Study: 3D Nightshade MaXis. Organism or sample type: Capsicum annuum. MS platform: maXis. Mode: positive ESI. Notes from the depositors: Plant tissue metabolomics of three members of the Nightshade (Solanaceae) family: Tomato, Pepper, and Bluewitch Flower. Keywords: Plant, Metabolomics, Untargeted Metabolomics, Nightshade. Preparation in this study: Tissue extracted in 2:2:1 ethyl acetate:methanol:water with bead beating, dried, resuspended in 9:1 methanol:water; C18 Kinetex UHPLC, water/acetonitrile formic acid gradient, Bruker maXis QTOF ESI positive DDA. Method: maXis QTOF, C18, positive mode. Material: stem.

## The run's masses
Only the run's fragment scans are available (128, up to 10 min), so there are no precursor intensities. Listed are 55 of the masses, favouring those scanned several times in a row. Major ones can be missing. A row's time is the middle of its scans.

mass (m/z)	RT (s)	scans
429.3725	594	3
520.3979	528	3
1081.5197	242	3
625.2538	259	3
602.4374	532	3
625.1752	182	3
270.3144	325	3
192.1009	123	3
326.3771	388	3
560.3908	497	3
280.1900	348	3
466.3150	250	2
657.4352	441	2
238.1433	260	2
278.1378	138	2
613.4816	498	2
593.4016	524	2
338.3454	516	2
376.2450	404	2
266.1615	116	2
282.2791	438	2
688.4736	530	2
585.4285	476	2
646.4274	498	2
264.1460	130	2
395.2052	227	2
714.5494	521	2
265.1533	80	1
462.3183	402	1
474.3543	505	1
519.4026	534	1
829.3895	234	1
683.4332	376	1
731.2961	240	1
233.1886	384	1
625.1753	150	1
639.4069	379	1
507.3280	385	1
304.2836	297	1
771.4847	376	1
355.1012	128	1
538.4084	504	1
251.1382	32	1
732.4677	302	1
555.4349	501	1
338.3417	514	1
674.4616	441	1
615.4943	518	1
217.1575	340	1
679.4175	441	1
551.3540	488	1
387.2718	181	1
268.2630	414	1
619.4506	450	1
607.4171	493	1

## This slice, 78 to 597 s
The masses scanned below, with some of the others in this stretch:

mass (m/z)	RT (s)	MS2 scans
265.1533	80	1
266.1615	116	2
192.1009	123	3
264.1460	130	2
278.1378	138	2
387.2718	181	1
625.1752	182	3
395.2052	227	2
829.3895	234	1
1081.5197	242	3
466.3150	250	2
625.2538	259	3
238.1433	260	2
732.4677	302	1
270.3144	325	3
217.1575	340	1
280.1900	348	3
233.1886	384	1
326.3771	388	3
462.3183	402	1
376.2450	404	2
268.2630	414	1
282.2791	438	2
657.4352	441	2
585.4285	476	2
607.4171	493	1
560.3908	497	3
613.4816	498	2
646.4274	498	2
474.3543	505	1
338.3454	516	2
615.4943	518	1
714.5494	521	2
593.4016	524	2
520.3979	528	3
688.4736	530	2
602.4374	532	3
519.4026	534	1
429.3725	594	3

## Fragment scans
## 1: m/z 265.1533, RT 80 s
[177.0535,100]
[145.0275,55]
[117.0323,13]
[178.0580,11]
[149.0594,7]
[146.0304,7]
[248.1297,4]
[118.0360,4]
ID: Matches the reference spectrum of Feruloylputrescine. Formula C14H20N2O3, ion [M+H]+, structure c1(OC)cc(C=CC(=O)NCCCCN)ccc1O. (Phenylpropanoids and polyketides / Cinnamic acids and derivatives).
Peaks: 117.0323 = C8H5O+; 145.0275 = C9H5O2+; 149.0594 = C9H9O2+ (piece *C=Cc1ccc(O)c(OC)c1); 177.0535 = C10H9O3+ feruloyl acylium; 248.1297 = C14H18NO3+

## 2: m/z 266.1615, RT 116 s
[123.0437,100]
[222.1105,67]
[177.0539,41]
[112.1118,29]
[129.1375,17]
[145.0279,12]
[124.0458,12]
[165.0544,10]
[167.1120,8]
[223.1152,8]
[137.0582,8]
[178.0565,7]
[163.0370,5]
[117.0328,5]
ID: Small ions: 129.1375 C7H17N2+, 112.1118 C7H14N+. Candidate ion formulas, none certain: C12H20N5O2+ 0.22.

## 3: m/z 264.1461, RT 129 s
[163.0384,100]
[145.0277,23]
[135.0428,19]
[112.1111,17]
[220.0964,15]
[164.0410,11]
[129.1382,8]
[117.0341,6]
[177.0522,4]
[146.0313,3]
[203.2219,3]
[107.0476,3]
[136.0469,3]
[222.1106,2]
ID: Small ions: 129.1382 C7H17N2+, 112.1111 C7H14N+. Candidate ion formulas, none certain: C12H18N5O2+ 0.23.

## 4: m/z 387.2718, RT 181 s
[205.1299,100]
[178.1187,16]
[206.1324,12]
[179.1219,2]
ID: The ion is C20H36N4NaO2+. (p = 0.98).
Peaks: 205.1299 = C10H18N2NaO+

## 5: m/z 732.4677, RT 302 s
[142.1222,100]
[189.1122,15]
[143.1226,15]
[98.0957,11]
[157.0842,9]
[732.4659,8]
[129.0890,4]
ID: Spinosyn A, C41H65NO10, [M+H]+, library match (level 2). SMILES CCC1CCCC(OC2CCC(N(C)C)C(C)O2)C(C)C(=O)C2=CC3C(C=CC4CC(OC5OC(C)C(OC)C(OC)C5OC)CC43)C2CC(=O)O1 Stereochemistry is not determined. Class: Organic oxygen compounds / Organooxygen compounds.
Peaks: 98.0957 = C6H12N+; 142.1222 = C8H16NO+; 189.1122 = C9H17O4+; 732.4659 = C41H66NO10+ precursor

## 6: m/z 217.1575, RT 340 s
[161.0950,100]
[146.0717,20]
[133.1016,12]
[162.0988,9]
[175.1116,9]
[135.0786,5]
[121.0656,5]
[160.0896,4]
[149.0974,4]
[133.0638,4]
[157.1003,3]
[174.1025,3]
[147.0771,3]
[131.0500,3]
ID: The ion is C15H21O+. (p = 1.00).
Peaks: 121.0656 = C8H9O+; 133.1016 = C10H13+; 149.0974 = C10H13O+; 161.0950 = C11H13O+; 175.1116 = C12H15O+

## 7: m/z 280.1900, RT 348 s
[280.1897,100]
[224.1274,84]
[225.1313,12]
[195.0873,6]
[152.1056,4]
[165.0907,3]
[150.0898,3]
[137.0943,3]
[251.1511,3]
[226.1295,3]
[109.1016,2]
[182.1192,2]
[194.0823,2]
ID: Likely formula C16H25NO3 ([M+H]+, ion C16H26NO3+). (p = 0.97).
Peaks: 152.1056 = C9H14NO+; 224.1274 = C12H18NO3+; 280.1897 = C16H26NO3+ precursor

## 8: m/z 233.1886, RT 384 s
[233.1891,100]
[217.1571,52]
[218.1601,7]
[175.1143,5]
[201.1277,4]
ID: Best ion formula, uncertain: C16H25O+. (p = 0.68).
Peaks: 217.1571 = C15H21O+; 233.1891 = C16H25O+ precursor

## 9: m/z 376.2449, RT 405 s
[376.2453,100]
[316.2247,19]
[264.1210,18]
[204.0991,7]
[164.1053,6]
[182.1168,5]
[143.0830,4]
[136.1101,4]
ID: Likely formula C20H35NO4 ([M+Na]+, ion C20H35NNaO4+). (p = 0.73).
Peaks: 136.1101 = C7H15NNa+; 164.1053 = C8H15NNaO+; 182.1168 = C10H16NO2+; 204.0991 = C10H15NNaO2+; 264.1210 = C12H19NNaO4+; 316.2247 = C18H31NNaO2+; 376.2453 = C20H35NNaO4+ precursor

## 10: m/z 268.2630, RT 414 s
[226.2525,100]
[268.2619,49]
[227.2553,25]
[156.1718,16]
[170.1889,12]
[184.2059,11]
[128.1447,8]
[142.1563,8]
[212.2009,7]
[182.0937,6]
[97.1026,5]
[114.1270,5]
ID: The ion is C17H34NO+. (p = 0.98).
Peaks: 114.1270 = C7H16N+; 170.1889 = C11H24N+; 184.2059 = C12H26N+; 212.2009 = C13H26NO+; 226.2525 = C15H32N+; 268.2619 = C17H34NO+ precursor
Chance of each structure for C17H33NO [M+H]+: CCCCC=CCCCCCCCCCNC(C)=O (in silico): 0.10; something else: 0.90

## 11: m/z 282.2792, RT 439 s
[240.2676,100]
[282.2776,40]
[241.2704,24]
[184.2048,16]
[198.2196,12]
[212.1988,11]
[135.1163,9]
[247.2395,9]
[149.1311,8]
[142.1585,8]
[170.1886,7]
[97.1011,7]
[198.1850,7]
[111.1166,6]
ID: The ion is C18H36NO+. (p = 1.00).
Peaks: 97.1011 = C7H13+; 111.1166 = C8H15+; 135.1163 = C10H15+; 142.1585 = C9H20N+; 149.1311 = C11H17+; 184.2048 = C12H26N+; 198.1850 = C12H24NO+; 240.2676 = C16H34N+; 282.2776 = C18H36NO+ precursor
Chance of each structure for C18H35NO [M+H]+: CCCCCCC=CCCCCCCCCNC(C)=O (in silico): 0.16; something else: 0.84

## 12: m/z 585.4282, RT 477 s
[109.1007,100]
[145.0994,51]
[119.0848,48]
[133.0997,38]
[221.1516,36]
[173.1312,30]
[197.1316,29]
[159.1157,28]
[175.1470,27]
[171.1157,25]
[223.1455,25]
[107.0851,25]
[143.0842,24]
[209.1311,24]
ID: [M+H]+ of C40H56O3; a weak lead is Antheraxanthin, CC(C=CC=C(C)C=CC1=C(C)CC(O)CC1(C)C)=CC=CC=C(C)C=CC=C(C)C=CC12OC1(C)CC(O)CC2(C)C or something close to it. (p = 0.62). Class: Prenol lipids.
Peaks: 107.0851 = C8H11+; 109.1007 = C8H13+; 119.0848 = C9H11+; 143.0842 = C11H11+; 159.1157 = C12H15+; 171.1157 = C13H15+; 173.1312 = C13H17+; 175.1470 = C13H19+; 197.1316 = C15H17+; 209.1311 = C16H17+

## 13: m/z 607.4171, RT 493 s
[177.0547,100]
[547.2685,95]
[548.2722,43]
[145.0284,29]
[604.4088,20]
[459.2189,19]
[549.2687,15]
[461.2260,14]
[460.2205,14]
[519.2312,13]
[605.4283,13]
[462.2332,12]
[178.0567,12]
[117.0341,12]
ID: Best ion formula, uncertain: C35H59O8+. A better scan would help confirm this.

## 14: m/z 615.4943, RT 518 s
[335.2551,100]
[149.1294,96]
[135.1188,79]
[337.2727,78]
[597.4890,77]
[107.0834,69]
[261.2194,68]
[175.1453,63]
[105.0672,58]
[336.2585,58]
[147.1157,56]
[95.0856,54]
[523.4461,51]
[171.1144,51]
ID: The ion is C39H67O5+. A better scan would help confirm this.

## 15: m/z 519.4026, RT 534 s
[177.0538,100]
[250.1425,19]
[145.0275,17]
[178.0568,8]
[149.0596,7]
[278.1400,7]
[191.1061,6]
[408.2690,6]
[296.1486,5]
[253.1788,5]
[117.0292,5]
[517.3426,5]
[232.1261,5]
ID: Likely formula C32H54O5 ([M+H]+, ion C32H55O5+). (p = 0.93). Class: Cinnamic acids and derivatives.
Peaks: 145.0275 = C9H5O2+; 149.0596 = C9H9O2+; 177.0538 = C10H9O3+; 191.1061 = C12H15O2+; 253.1788 = C15H25O3+
Chance of each structure for C32H54O5 [M+H]+: COc1cc(C=CC(=O)OCCCCCCCCCCCCCCCCCCCCCCO)ccc1O (in silico): 0.14; something else: 0.86

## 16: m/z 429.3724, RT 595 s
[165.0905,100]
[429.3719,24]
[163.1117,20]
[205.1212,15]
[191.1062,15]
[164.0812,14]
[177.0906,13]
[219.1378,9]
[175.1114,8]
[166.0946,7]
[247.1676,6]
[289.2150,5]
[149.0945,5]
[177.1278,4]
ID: The ion is C29H49O2+. (p = 0.96). Class: Prenol lipids.
Peaks: 163.1117 = C11H15O+; 165.0905 = C10H13O2+; 175.1114 = C12H15O+; 177.0906 = C11H13O2+; 177.1278 = C12H17O+; 191.1062 = C12H15O2+; 205.1212 = C13H17O2+; 219.1378 = C14H19O2+; 247.1676 = C16H23O2+; 289.2150 = C19H29O2+; 429.3719 = C29H49O2+ precursor

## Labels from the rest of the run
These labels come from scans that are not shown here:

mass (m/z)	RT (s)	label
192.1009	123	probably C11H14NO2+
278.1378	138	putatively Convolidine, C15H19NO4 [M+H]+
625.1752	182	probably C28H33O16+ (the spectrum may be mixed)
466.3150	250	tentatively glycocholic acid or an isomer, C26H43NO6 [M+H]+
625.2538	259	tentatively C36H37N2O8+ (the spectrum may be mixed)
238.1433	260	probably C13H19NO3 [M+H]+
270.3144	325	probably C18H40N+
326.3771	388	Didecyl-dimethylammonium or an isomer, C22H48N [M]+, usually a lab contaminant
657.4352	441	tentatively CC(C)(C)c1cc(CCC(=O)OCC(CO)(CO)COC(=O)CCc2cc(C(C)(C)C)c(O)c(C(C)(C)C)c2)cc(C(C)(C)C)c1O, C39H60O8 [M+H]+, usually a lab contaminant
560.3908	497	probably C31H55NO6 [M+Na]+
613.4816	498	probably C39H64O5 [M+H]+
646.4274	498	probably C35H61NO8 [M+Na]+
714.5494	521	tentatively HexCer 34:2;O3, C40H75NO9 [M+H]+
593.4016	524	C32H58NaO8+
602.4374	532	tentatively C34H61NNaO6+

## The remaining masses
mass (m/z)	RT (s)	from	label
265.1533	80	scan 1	putatively Feruloylputrescine, C14H20N2O3 [M+H]+
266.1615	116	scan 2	not assigned
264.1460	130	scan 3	not assigned
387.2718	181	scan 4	C20H36N4NaO2+
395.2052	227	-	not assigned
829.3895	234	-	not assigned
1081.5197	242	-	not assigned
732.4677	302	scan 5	putatively Spinosyn A or an isomer, C41H65NO10 [M+H]+
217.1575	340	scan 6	C15H21O+
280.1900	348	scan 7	probably C16H25NO3 [M+H]+
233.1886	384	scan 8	tentatively C16H25O+
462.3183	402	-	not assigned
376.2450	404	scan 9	probably C20H35NO4 [M+Na]+
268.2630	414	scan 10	C17H34NO+
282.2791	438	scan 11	C18H36NO+
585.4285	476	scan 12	tentatively Antheraxanthin or an isomer, C40H56O3 [M+H]+
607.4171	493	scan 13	tentatively C35H59O8+
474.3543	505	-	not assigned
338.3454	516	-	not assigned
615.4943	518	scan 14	probably C39H67O5+
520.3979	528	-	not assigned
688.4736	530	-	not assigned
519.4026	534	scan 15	probably C32H54O5 [M+H]+
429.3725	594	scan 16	C29H49O2+